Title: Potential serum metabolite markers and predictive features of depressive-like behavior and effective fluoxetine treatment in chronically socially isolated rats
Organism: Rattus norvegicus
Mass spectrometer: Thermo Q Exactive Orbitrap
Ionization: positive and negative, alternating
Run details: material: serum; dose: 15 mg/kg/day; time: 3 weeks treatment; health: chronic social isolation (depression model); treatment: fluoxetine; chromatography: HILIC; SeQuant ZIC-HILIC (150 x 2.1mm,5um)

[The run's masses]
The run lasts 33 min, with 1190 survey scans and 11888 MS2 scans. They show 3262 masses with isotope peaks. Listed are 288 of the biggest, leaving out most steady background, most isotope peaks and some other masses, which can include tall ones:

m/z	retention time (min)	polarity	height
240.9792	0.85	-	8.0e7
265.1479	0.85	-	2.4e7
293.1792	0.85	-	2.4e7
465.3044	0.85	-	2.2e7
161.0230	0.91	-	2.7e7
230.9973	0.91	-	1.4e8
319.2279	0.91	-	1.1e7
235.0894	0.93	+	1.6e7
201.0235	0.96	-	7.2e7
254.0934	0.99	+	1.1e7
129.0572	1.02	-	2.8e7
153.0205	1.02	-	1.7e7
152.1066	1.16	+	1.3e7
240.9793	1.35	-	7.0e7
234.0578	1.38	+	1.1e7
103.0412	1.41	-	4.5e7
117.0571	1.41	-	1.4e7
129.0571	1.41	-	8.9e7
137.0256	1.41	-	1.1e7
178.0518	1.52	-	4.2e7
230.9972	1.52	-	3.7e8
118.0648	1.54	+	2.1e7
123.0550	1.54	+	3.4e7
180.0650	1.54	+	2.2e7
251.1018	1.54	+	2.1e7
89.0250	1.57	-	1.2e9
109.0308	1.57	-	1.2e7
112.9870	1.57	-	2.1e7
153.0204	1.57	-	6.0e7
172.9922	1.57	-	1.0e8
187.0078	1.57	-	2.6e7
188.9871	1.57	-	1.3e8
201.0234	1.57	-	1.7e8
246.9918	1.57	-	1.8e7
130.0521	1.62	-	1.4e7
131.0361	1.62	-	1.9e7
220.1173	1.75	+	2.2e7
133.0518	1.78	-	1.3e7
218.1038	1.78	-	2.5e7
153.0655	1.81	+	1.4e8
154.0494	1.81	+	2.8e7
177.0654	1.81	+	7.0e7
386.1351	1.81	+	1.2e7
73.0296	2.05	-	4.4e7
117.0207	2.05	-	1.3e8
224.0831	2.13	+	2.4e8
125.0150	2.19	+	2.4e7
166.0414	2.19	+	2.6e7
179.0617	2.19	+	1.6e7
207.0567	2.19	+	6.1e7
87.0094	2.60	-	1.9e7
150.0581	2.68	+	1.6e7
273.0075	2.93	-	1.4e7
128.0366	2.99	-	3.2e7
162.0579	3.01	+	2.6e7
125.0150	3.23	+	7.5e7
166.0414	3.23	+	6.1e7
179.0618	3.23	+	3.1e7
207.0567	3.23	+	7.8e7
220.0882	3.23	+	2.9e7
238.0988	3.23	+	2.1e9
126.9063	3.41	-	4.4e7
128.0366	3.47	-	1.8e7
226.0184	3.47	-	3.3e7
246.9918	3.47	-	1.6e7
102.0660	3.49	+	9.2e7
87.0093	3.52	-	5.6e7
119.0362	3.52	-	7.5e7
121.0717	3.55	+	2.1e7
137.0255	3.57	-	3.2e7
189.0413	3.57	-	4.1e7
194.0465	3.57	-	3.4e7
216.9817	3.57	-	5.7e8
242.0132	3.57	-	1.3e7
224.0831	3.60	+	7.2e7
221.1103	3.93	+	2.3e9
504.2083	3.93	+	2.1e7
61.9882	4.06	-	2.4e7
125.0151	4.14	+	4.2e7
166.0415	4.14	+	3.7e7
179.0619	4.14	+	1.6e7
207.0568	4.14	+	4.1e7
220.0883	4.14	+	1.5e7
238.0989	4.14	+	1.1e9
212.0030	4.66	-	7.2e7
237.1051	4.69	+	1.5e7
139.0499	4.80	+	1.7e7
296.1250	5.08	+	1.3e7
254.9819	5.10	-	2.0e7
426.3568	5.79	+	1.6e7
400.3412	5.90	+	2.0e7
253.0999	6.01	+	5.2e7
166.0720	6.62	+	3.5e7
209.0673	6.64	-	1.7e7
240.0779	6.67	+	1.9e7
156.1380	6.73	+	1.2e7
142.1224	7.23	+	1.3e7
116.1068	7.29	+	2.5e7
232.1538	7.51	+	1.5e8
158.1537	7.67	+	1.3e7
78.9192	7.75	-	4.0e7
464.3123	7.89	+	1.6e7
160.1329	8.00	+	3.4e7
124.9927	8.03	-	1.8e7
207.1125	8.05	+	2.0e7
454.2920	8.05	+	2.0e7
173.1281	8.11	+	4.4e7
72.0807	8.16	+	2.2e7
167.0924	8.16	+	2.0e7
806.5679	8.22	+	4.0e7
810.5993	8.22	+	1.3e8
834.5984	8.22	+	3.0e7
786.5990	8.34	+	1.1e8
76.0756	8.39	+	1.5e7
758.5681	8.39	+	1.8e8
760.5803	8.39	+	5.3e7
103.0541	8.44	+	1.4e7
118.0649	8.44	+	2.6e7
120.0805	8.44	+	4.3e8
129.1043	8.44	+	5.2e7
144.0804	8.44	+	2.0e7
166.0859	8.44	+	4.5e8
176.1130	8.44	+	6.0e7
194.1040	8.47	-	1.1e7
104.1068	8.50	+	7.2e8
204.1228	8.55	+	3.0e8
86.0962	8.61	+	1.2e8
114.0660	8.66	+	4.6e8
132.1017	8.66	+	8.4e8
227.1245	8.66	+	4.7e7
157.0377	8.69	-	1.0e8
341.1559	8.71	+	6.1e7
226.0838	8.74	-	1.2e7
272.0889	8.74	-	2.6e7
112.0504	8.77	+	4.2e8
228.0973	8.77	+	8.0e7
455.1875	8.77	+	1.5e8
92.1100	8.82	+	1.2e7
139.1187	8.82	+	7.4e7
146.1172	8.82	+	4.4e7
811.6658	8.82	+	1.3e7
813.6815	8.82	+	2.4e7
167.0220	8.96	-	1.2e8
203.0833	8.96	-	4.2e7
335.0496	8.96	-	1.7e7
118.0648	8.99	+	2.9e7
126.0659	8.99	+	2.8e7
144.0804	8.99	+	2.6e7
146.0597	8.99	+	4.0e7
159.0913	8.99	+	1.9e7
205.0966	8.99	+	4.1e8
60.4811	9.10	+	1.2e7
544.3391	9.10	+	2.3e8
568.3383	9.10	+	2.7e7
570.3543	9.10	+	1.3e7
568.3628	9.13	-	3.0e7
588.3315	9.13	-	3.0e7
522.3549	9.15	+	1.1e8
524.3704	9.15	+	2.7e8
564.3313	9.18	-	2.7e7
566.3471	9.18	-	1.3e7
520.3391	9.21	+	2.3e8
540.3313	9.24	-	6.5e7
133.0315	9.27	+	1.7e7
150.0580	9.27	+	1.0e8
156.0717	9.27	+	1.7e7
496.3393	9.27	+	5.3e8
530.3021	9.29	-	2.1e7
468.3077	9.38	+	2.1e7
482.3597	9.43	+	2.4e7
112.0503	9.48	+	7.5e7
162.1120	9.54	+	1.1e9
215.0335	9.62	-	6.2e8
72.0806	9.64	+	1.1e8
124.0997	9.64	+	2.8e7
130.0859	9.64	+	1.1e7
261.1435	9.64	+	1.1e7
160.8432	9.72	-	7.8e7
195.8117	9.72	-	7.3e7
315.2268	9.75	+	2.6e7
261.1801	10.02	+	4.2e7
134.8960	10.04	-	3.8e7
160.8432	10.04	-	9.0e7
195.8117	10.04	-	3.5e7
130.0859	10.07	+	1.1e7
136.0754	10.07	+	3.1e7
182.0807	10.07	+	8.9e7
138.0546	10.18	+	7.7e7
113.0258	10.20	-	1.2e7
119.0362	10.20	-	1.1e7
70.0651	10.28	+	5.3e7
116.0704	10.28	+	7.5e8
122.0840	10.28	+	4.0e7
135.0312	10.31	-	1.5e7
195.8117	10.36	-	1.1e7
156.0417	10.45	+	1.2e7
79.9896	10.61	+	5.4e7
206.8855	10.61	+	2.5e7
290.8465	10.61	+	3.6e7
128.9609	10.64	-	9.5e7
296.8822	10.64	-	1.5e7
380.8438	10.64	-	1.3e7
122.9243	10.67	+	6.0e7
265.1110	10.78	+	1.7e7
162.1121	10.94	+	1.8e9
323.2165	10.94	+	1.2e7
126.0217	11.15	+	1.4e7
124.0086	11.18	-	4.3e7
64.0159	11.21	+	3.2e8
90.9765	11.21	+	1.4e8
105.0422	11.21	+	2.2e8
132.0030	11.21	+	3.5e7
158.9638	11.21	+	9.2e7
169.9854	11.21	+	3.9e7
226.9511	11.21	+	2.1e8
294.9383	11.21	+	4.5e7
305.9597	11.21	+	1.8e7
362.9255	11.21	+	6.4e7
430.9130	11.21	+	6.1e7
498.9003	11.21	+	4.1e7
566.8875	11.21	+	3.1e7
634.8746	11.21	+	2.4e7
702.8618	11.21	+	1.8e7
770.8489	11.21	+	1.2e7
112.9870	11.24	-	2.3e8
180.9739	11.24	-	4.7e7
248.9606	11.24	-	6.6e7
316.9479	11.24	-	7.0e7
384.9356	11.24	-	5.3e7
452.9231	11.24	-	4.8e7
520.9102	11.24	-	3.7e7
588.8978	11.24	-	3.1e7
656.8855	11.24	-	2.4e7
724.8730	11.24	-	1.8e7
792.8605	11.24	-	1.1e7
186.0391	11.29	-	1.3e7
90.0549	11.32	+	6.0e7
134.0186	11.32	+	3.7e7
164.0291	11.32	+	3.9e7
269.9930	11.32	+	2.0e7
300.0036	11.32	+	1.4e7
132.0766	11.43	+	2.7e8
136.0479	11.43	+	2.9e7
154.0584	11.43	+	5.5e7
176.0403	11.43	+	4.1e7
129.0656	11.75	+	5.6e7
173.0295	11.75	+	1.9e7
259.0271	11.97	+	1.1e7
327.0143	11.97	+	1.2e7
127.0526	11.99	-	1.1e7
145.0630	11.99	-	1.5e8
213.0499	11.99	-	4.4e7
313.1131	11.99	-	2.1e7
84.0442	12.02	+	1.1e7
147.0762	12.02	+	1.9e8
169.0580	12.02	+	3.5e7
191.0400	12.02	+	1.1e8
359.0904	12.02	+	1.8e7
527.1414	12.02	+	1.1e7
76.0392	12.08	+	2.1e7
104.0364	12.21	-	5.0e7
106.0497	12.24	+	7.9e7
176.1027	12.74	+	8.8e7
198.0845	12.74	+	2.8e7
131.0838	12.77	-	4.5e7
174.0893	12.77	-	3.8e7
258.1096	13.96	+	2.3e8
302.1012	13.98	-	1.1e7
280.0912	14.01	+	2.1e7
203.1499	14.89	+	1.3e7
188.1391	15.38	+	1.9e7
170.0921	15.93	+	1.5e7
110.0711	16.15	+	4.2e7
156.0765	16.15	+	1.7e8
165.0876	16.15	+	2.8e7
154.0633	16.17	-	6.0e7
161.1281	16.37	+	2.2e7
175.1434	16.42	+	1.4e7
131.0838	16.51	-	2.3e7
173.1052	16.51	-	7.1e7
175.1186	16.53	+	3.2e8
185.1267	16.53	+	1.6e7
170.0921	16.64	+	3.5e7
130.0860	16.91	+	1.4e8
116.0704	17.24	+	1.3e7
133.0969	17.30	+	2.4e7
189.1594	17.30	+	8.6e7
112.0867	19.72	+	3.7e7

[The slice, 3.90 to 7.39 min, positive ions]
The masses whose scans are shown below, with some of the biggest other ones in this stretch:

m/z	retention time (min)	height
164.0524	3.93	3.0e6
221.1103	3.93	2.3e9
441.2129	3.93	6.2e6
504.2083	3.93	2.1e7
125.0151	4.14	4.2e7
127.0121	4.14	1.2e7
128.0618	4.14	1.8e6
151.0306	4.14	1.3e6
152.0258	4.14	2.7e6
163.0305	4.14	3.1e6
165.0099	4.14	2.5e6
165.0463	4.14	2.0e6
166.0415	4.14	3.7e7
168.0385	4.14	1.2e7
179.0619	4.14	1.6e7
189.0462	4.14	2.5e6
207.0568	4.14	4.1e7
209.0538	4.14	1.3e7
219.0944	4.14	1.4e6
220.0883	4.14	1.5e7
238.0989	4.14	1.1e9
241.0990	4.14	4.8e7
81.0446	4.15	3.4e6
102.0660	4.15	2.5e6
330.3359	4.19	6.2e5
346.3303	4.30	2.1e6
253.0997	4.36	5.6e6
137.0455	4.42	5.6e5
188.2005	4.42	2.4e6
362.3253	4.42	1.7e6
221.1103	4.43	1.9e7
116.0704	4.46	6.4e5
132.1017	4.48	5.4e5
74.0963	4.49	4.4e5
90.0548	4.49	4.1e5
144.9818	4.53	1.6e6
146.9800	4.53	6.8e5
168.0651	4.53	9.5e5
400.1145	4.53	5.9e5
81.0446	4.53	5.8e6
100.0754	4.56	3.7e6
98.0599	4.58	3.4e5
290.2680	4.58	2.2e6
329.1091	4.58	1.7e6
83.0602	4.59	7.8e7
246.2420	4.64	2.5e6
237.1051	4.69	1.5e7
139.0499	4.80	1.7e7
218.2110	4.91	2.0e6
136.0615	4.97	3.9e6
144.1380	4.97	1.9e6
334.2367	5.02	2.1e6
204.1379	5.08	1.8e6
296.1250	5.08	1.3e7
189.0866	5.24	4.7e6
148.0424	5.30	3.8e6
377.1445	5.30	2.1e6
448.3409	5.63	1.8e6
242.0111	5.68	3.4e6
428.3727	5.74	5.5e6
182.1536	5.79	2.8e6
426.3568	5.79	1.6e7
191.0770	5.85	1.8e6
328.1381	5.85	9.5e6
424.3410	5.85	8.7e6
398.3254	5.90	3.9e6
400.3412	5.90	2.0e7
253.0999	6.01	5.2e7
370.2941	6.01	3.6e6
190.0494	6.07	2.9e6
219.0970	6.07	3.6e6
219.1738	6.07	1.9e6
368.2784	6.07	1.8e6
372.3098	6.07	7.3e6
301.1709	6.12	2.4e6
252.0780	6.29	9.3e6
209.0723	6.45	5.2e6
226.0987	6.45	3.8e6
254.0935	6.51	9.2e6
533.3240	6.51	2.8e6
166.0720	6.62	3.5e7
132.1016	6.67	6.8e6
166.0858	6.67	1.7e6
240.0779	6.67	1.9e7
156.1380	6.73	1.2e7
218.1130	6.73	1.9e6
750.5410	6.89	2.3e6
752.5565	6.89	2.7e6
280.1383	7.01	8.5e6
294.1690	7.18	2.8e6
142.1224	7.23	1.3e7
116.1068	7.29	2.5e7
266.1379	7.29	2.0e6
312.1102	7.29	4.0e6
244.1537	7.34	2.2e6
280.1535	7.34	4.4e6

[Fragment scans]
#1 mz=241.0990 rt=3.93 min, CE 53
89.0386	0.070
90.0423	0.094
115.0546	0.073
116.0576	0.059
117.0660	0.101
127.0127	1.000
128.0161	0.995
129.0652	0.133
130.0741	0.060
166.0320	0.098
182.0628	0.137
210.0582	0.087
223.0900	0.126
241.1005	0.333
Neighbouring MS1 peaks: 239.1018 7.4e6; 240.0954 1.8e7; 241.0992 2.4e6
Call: Best ion formula, uncertain: C11H15N2O4+. The selected precursor is its M+2 isotope peak.

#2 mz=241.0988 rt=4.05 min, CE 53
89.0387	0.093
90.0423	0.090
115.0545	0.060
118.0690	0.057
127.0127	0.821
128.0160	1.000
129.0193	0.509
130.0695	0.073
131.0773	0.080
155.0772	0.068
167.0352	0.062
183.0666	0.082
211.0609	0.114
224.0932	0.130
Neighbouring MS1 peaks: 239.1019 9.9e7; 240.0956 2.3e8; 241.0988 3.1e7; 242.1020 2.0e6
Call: Best ion formula, uncertain: C11H15N2O4+. The selected precursor is its M+2 isotope peak.

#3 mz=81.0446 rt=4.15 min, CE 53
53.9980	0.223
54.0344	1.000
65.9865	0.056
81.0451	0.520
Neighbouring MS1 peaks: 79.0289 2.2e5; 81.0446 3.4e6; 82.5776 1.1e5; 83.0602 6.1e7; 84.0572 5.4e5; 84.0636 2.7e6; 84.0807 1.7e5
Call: Ion C4H5N2+, likely [M+H]+ of C4H4N2; structure open. Estimated probability 0.96.
Peak assignments: 54.0344: C3H4N+ (HCN lost); 81.0451: precursor

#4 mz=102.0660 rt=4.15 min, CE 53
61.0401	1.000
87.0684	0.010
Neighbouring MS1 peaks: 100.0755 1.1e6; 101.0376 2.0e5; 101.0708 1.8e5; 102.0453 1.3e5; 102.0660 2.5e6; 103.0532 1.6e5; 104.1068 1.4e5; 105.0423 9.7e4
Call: Composition C3H8N3O+; not identified further. Estimated probability 1.00.

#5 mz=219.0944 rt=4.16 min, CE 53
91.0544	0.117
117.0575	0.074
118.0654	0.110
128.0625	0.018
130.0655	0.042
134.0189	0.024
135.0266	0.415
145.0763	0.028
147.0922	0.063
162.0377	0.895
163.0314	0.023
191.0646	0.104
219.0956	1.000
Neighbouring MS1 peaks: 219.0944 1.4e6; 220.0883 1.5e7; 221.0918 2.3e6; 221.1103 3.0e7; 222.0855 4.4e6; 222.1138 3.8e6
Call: Ion C12H15N2S+, likely [M+H]+ of C12H14N2S; structure open. Estimated probability 0.97.
Peak assignments: 91.0544: C7H7+; 118.0654: C8H8N+; 130.0655: C9H8N+ (C3H7NS lost); 135.0266: C8H7S+ (C4H8N2 lost); 147.0922: C9H11N2+ (C3H4S lost); 162.0377: C9H8NS+ (C3H7N lost); 191.0646: C10H11N2S+ (C2H4 lost); 219.0956: precursor

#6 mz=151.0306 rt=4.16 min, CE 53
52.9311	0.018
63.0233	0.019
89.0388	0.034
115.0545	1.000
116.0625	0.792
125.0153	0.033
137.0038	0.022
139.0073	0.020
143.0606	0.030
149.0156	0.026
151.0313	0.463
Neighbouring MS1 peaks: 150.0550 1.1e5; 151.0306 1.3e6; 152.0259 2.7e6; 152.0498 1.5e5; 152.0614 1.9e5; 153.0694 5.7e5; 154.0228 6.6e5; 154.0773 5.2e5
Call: Composition C9H8Cl+; not identified further. Estimated probability 0.99.
Peak assignments: 115.0545: C9H7+ (HCl lost); 116.0625: C9H8+•; 151.0313: precursor

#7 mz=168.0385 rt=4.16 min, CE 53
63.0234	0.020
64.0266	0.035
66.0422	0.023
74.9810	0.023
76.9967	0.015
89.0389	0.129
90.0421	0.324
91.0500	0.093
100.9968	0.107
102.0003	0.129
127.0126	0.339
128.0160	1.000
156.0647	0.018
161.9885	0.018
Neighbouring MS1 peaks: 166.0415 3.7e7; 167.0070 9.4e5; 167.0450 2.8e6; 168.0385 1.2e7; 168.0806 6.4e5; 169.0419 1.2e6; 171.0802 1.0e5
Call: Composition C9H9ClN+; not identified further. The selected precursor is its M+2 isotope peak.

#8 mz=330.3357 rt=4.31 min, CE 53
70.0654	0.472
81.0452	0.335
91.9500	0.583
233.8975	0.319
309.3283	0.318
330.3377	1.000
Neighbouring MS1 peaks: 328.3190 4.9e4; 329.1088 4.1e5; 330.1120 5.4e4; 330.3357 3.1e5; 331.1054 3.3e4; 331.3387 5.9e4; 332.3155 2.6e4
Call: Best ion formula, uncertain: C20H44NO2+. Some main peaks are unassigned, so the spectrum may be mixed.

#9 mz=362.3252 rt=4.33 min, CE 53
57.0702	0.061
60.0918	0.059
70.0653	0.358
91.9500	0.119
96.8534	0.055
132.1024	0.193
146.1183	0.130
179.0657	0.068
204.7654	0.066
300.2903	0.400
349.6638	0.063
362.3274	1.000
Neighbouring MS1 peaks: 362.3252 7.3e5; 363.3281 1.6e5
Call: Tentatively CCCCCCCCCCCCN(CCOCCO)CCOCCO or a related isomer (C20H43NO4, [M+H]+). Estimated probability 0.60.
Peak assignments: 57.0702: C4H9+; 70.0653: C4H8N+; 132.1024: C6H14NO2+; 146.1183: C7H16NO2+; 300.2903: C18H38NO2+ (C2H6O2 lost); 362.3274: precursor

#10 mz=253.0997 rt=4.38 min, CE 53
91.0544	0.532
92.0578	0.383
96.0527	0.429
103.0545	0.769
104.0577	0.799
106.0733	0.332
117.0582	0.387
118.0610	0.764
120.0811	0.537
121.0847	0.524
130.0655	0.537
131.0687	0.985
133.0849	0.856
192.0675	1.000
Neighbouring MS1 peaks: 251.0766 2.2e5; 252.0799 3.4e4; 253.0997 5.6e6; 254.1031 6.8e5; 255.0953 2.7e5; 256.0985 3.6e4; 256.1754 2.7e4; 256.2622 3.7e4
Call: Composition C12H17N2O2S+; not identified further. A better scan would help confirm this.

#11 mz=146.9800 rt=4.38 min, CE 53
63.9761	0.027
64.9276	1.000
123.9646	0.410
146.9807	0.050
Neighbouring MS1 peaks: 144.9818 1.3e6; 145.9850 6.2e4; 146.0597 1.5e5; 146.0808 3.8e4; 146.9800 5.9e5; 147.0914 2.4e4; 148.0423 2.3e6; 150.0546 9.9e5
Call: Likely inorganic or metal-containing ion. A better scan would help confirm this. Estimated probability 0.78.

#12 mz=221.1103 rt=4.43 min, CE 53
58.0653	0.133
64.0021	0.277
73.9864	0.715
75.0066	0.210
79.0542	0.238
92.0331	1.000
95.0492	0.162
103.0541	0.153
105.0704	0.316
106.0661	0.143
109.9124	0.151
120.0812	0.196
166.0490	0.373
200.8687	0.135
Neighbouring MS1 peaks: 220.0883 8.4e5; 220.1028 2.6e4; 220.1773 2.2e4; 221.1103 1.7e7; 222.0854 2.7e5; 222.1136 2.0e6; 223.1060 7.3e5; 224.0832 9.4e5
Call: Composition C12H17N2S+; not identified further. Some main peaks are unassigned, so the spectrum may be mixed.

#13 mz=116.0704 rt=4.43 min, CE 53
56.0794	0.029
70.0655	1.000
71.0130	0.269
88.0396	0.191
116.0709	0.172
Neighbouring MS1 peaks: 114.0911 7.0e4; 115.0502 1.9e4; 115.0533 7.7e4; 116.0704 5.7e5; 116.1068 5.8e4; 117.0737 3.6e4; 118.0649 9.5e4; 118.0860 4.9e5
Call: Ion C5H10NO2+, likely [M+H]+ of C5H9NO2; structure open. Estimated probability 0.88. Likely class: Carboxylic acids and derivatives.
Chance of each structure for C5H9NO2 [M+H]+: Proline, O=C(O)C1CCCN1: 0.41; not listed: 0.59
Peak assignments: 70.0655: C4H8N+ (CH2O2 lost); 71.0130: C3H3O2+ (C2H7N lost); 88.0396: C3H6NO2+ (C2H4 lost); 116.0709: precursor

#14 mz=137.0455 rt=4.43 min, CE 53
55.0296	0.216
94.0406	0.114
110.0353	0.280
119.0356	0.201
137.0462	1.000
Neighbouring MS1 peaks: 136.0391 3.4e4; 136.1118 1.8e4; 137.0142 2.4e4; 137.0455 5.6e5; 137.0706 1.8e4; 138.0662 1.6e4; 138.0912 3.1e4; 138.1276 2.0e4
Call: Ion C5H5N4O+, likely [M+H]+ of C5H4N4O; structure open. Estimated probability 0.87.
Peak assignments: 55.0296: C2H3N2+ (C3H2N2O lost); 94.0406: C4H4N3+ (HNCO lost); 110.0353: C4H4N3O+ (HCN lost); 119.0356: C5H3N4+ (H2O lost); 137.0462: precursor

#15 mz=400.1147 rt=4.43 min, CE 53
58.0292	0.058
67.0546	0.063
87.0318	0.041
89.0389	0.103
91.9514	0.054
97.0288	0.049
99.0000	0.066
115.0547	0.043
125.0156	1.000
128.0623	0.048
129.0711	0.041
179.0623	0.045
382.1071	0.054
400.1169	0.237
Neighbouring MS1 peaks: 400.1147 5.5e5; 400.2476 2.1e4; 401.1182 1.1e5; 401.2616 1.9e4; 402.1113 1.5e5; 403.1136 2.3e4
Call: Ranked ion formulas (unconfirmed): C17H23NO8P+ 0.79. Top candidate: [M+H]+ of C17H22NO8P. Under C17H23NO8P+: assigned ions: 382.1071 C17H21NO7P+, 129.0711 C10H9+, 115.0547 C9H7+, 97.0288 C5H5O2+, 89.0389 C7H5+, 67.0546 C5H7+, 58.0292 C2H4NO+. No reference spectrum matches.

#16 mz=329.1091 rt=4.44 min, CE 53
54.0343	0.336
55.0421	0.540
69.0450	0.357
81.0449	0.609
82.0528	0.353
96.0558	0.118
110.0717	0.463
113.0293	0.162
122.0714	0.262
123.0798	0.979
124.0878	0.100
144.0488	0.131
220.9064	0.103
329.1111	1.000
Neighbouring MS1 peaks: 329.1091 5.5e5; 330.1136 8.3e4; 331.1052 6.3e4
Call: Ranked ion formulas (unconfirmed): C13H21N4O2S2+ 0.34. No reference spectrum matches.

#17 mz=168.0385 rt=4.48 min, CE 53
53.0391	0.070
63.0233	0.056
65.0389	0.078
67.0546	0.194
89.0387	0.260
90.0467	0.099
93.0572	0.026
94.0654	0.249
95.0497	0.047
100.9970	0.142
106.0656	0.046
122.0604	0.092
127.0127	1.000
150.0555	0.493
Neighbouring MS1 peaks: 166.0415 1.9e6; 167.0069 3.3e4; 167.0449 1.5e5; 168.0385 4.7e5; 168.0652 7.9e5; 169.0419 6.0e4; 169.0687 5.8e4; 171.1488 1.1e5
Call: Composition C9H9ClN+; not identified further. The selected precursor is its M+2 isotope peak. The spectrum may be mixed.

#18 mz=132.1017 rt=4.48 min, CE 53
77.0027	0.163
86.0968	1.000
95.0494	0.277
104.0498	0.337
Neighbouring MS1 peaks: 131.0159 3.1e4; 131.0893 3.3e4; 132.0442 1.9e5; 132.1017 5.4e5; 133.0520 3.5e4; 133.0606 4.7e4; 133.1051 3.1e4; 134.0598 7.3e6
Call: Ion C6H14NO2+, likely [M+H]+ of C6H13NO2; structure open. Estimated probability 0.77.
Chance of each structure for C6H13NO2 [M+H]+: Isoleucine, CCC(C)C(N)C(=O)O: 0.27; Leucine, CC(C)CC(N)C(=O)O: 0.06; not listed: 0.67
Peak assignments: 86.0968: C5H12N+ (CH2O2 lost)

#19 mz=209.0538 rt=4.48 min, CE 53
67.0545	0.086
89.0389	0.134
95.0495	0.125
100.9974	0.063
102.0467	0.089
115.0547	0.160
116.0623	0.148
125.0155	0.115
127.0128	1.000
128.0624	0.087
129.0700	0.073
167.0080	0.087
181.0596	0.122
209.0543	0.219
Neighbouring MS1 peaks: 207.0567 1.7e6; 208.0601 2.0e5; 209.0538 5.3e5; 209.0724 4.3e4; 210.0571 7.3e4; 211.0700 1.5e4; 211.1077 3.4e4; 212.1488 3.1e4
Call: Composition C12H12ClO+; not identified further. The selected precursor is its M+2 isotope peak.

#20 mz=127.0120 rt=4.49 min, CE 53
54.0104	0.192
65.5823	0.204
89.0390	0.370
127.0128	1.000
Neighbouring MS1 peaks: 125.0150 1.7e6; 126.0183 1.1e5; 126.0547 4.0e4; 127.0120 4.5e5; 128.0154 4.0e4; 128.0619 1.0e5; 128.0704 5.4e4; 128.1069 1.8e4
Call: Best ion formula, uncertain: C7H6Cl+. The selected precursor is its M+2 isotope peak.

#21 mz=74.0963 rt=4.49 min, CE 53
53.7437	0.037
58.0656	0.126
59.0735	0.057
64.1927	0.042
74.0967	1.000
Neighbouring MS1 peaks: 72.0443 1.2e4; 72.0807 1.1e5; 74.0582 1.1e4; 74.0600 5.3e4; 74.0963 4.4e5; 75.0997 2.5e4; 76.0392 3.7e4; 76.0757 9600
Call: Composition C4H12N+; not identified further. Estimated probability 1.00. Likely class: Organonitrogen compounds.
Peak assignments: 58.0656: C3H8N+ (CH4 lost); 74.0967: precursor

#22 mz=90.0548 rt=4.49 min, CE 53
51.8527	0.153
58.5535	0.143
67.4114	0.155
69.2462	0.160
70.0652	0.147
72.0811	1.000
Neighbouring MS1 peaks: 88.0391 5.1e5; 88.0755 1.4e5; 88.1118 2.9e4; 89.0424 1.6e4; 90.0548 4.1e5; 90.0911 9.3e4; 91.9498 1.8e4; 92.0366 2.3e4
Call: Composition C3H8NO2+; not identified further. Some main peaks are unassigned, so the spectrum may be mixed.

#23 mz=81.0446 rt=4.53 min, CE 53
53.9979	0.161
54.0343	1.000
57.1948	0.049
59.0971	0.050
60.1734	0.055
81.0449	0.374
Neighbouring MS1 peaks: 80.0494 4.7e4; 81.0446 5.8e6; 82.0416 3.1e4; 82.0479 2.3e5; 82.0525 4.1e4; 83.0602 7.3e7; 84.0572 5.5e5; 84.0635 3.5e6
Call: Ion C4H5N2+, likely [M+H]+ of C4H4N2; structure open. Estimated probability 0.88.
Chance of each structure for C4H4N2 [M+H]+: Pyrimidine, c1cncnc1: 0.29; Pyridazine, c1ccnnc1: 0.07; Pyrazine, c1cnccn1: 0.07; not listed: 0.57
Peak assignments: 54.0343: C3H4N+ (HCN lost); 81.0449: precursor

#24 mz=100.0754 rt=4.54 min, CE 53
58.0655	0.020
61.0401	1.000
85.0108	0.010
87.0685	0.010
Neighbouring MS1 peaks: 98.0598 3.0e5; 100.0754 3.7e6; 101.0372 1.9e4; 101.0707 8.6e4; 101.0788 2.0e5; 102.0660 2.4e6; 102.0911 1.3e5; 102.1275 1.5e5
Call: Best ion formula, uncertain: C5H10NO+. Some main peaks are unassigned, so the spectrum may be mixed.

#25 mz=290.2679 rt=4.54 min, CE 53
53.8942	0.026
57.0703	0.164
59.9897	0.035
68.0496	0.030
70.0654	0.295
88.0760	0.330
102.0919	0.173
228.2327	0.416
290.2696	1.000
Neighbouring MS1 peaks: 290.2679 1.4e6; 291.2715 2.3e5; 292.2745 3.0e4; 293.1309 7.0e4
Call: Tentatively 2-[decyl-[2-(2-hydroxyethoxy)ethyl]amino]ethanol, CCCCCCCCCCN(CCO)CCOCCO or a related isomer (C16H35NO3, [M+H]+). Estimated probability 0.68. Likely class: Organonitrogen compounds.
Peak assignments: 57.0703: C4H9+; 68.0496: C4H6N+; 70.0654: C4H8N+; 88.0760: C4H10NO+; 102.0919: C5H12NO+; 228.2327: C14H30NO+ (C2H6O2 lost); 290.2696: precursor

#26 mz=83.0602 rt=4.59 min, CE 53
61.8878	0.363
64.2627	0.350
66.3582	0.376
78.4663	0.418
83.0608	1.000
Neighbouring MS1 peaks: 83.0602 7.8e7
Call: Composition C4H7N2+; not identified further. A better scan would help confirm this. Some main peaks are unassigned, so the spectrum may be mixed.

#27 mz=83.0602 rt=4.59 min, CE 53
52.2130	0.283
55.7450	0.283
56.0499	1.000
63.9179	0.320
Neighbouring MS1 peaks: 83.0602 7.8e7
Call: Ion C4H7N2+, likely [M+H]+ of C4H6N2; structure open. A better scan would help confirm this. Estimated probability 0.90.
Chance of each structure for C4H6N2 [M+H]+: Fomepizole, Cc1cn[nH]c1: 0.34; 4-methylimidazole, Cc1cnc[nH]1: 0.06; not listed: 0.60
Peak assignments: 56.0499: C3H6N+ (HCN lost)

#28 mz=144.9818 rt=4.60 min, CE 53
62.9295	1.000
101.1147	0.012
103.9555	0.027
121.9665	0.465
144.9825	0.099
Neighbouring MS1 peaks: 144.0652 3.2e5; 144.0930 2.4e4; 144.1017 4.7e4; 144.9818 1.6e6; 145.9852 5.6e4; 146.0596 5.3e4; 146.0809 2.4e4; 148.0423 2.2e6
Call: Likely inorganic or metal-containing ion. Estimated probability 0.80.

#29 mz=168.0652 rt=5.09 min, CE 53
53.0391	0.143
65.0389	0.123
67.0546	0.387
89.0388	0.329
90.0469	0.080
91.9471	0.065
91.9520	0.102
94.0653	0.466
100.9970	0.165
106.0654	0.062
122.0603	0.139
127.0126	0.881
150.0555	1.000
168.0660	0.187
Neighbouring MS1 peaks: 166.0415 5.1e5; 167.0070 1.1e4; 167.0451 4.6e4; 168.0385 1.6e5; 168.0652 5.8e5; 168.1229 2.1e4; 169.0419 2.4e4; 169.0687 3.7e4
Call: Likely Pyridoxal, Cc1ncc(CO)c(C=O)c1O (C8H9NO3, [M+H]+). Estimated probability 0.75. Likely class: Pyridines and derivatives.
Chance of each structure for C8H9NO3 [M+H]+: Pyridoxal, Cc1ncc(CO)c(C=O)c1O: 0.75; not listed: 0.25
Peak assignments: 53.0391: C4H5+; 65.0389: C5H5+; 67.0546: C5H7+; 89.0388: C7H5+ (CH5NO3 lost); 94.0653: C6H8N+ (C2H2O3 lost); 106.0654: C7H8N+ (CH2O3 lost); 122.0603: C7H8NO+ (CH2O2 lost); 150.0555: C8H8NO2+ (H2O lost); 168.0660: precursor

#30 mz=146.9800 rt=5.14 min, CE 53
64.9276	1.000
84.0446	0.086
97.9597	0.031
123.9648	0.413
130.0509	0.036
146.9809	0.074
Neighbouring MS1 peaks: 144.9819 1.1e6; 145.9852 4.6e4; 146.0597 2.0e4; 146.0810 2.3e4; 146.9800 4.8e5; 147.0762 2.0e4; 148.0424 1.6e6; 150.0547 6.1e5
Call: Likely inorganic or metal-containing ion. Estimated probability 0.65.

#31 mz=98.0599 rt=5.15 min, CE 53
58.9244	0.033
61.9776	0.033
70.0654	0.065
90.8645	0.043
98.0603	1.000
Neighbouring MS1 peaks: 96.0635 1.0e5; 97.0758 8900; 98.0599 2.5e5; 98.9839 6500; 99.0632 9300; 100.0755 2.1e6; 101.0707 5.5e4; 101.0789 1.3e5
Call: Ion C5H8NO+, likely [M+H]+ of C5H7NO; structure open.

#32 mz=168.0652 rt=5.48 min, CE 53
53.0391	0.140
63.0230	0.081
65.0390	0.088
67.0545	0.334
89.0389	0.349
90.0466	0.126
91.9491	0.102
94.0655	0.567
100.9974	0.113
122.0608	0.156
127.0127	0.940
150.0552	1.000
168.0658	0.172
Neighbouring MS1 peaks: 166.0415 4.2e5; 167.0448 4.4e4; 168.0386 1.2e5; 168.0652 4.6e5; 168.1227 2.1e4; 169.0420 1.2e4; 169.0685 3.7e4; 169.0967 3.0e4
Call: Likely Pyridoxal, Cc1ncc(CO)c(C=O)c1O (C8H9NO3, [M+H]+). Estimated probability 0.75. Likely class: Pyridines and derivatives.
Chance of each structure for C8H9NO3 [M+H]+: Pyridoxal, Cc1ncc(CO)c(C=O)c1O: 0.75; not listed: 0.25
Peak assignments: 53.0391: C4H5+; 63.0230: C5H3+; 65.0390: C5H5+; 67.0545: C5H7+; 89.0389: C7H5+ (CH5NO3 lost); 90.0466: C7H6+•; 94.0655: C6H8N+ (C2H2O3 lost); 122.0608: C7H8NO+ (CH2O2 lost); 150.0552: C8H8NO2+ (H2O lost); 168.0658: precursor

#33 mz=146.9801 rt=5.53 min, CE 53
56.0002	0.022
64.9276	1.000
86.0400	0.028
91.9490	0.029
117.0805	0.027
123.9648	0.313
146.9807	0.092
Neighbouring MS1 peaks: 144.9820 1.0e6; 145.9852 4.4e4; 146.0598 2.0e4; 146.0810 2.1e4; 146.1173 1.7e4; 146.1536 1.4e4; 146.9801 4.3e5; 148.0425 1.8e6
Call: Likely inorganic or metal-containing ion. Estimated probability 0.65.

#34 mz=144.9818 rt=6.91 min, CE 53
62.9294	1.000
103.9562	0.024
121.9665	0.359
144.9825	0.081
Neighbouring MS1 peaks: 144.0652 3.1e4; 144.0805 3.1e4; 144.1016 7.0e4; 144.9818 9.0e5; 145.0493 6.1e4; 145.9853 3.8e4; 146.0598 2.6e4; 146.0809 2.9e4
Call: Likely inorganic or metal-containing ion. Estimated probability 0.80.

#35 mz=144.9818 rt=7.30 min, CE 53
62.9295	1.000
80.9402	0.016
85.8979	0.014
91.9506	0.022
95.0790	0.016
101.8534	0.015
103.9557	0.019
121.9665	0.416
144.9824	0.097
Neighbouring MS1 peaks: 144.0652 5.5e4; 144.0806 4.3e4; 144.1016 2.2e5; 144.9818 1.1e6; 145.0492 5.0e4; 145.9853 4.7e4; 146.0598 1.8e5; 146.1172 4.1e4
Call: Likely inorganic or metal-containing ion. Estimated probability 0.80.

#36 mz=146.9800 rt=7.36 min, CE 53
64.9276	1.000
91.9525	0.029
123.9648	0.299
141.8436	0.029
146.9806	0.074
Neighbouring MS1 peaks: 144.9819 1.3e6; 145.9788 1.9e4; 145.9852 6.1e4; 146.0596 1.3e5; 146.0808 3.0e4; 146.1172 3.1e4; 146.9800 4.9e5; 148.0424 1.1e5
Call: Likely inorganic or metal-containing ion. Estimated probability 0.65.

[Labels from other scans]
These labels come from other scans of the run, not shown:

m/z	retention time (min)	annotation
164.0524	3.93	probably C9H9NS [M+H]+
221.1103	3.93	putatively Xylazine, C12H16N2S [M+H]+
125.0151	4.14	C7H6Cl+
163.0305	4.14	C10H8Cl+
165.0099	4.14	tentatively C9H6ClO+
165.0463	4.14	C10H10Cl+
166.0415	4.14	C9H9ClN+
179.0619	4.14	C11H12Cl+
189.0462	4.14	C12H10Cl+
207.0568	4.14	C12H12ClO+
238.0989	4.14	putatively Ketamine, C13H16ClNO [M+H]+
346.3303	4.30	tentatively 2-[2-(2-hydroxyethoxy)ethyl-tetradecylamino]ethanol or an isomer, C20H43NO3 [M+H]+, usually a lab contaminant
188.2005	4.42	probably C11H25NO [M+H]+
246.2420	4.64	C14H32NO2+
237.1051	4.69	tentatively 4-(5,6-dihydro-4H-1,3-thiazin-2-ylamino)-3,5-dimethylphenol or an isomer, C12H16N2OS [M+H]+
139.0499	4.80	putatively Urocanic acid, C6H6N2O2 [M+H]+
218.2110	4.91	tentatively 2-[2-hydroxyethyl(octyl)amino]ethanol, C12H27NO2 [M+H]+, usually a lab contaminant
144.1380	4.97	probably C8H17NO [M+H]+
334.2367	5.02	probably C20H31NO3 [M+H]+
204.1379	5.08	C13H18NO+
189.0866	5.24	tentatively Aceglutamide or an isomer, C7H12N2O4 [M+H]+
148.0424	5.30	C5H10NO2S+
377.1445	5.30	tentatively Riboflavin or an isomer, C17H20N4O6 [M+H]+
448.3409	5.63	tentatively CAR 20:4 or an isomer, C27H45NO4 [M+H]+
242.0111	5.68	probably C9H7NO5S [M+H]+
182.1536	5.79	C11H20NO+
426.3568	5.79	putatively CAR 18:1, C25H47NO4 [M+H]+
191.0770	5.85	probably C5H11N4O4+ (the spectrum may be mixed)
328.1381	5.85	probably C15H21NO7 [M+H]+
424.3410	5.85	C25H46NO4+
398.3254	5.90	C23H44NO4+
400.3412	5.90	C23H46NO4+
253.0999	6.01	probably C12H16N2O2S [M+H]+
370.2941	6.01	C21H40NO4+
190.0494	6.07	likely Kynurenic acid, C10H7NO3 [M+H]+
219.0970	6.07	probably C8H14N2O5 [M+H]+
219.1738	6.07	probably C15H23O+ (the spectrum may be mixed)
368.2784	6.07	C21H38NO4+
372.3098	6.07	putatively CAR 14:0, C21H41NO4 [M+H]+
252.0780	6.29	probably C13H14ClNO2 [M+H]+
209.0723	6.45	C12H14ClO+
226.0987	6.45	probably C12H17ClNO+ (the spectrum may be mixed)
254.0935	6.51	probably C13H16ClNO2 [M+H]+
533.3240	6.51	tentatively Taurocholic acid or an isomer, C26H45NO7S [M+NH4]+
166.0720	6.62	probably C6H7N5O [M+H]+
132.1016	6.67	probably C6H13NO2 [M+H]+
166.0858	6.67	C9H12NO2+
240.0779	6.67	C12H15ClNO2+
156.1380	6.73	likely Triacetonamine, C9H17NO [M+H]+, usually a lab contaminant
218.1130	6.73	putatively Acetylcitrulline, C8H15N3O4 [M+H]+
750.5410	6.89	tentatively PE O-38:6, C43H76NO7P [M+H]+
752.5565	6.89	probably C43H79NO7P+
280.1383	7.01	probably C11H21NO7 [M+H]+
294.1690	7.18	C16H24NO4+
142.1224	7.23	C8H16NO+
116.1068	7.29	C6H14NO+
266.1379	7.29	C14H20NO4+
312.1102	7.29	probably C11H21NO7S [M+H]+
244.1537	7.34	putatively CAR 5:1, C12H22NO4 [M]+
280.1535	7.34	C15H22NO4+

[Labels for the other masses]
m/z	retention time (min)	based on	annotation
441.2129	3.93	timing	probably [2M+H]+ of the molecule that gives 221.1103 (putatively Xylazine)
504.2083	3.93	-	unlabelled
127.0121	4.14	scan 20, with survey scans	probably an isotope peak of 125.0151
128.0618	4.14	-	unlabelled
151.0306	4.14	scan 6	C9H8Cl+
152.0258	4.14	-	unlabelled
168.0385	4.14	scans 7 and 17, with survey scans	probably an isotope peak of 166.0415
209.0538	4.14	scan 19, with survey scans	probably an isotope peak of 207.0568
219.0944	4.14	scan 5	probably C12H14N2S [M+H]+
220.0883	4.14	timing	probably [M+H-H2O]+ of the molecule that gives 238.0989 (putatively Ketamine)
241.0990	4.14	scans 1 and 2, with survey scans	probably an isotope peak of 238.0989
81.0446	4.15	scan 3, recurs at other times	probably C4H4N2 [M+H]+ (perhaps background, or a peak's tail)
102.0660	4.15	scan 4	C3H8N3O+
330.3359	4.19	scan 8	tentatively C20H44NO2+ (the spectrum may be mixed)
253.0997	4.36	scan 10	probably C12H17N2O2S+
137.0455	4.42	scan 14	probably C5H4N4O [M+H]+
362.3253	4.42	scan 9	tentatively CCCCCCCCCCCCN(CCOCCO)CCOCCO or an isomer, C20H43NO4 [M+H]+, usually a lab contaminant
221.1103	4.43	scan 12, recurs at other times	probably C12H17N2S+ (the spectrum may be mixed) (perhaps background, or a peak's tail)
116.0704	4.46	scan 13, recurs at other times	probably C5H9NO2 [M+H]+ (perhaps background, or a peak's tail)
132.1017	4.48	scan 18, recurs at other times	probably C6H13NO2 [M+H]+ (perhaps background, or a peak's tail)
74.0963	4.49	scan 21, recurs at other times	C4H12N+ (perhaps background, or a peak's tail)
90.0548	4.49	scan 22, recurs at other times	probably C3H8NO2+ (the spectrum may be mixed) (perhaps background, or a peak's tail)
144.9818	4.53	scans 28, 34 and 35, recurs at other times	probably an inorganic or metal-containing ion (perhaps background, or a peak's tail)
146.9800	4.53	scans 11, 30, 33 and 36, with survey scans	probably an isotope peak of 144.9818
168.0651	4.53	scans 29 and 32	likely Pyridoxal, C8H9NO3 [M+H]+
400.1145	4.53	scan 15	unlabelled
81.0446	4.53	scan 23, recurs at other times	probably C4H4N2 [M+H]+ (perhaps background, or a peak's tail)
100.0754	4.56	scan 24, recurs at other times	tentatively C5H10NO+ (the spectrum may be mixed) (perhaps background, or a peak's tail)
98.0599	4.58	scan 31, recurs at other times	probably C5H7NO [M+H]+ (perhaps background, or a peak's tail)
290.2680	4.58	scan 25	tentatively 2-[decyl-[2-(2-hydroxyethoxy)ethyl]amino]ethanol or an isomer, C16H35NO3 [M+H]+, usually a lab contaminant
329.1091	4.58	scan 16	unlabelled
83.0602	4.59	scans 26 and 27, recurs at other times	probably C4H6N2 [M+H]+ (perhaps background, or a peak's tail)
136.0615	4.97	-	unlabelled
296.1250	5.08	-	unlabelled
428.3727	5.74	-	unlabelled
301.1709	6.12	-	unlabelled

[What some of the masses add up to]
- At 3.93 min, 2 masses probably come from one molecule, putatively Xylazine (C12H16N2S): 221.1103 [M+H]+ and 441.2129 [2M+H]+.
- At 4.14 min, 2 masses probably come from one molecule, putatively Ketamine (C13H16ClNO): 238.0989 [M+H]+ and 220.0883 [M+H-H2O]+.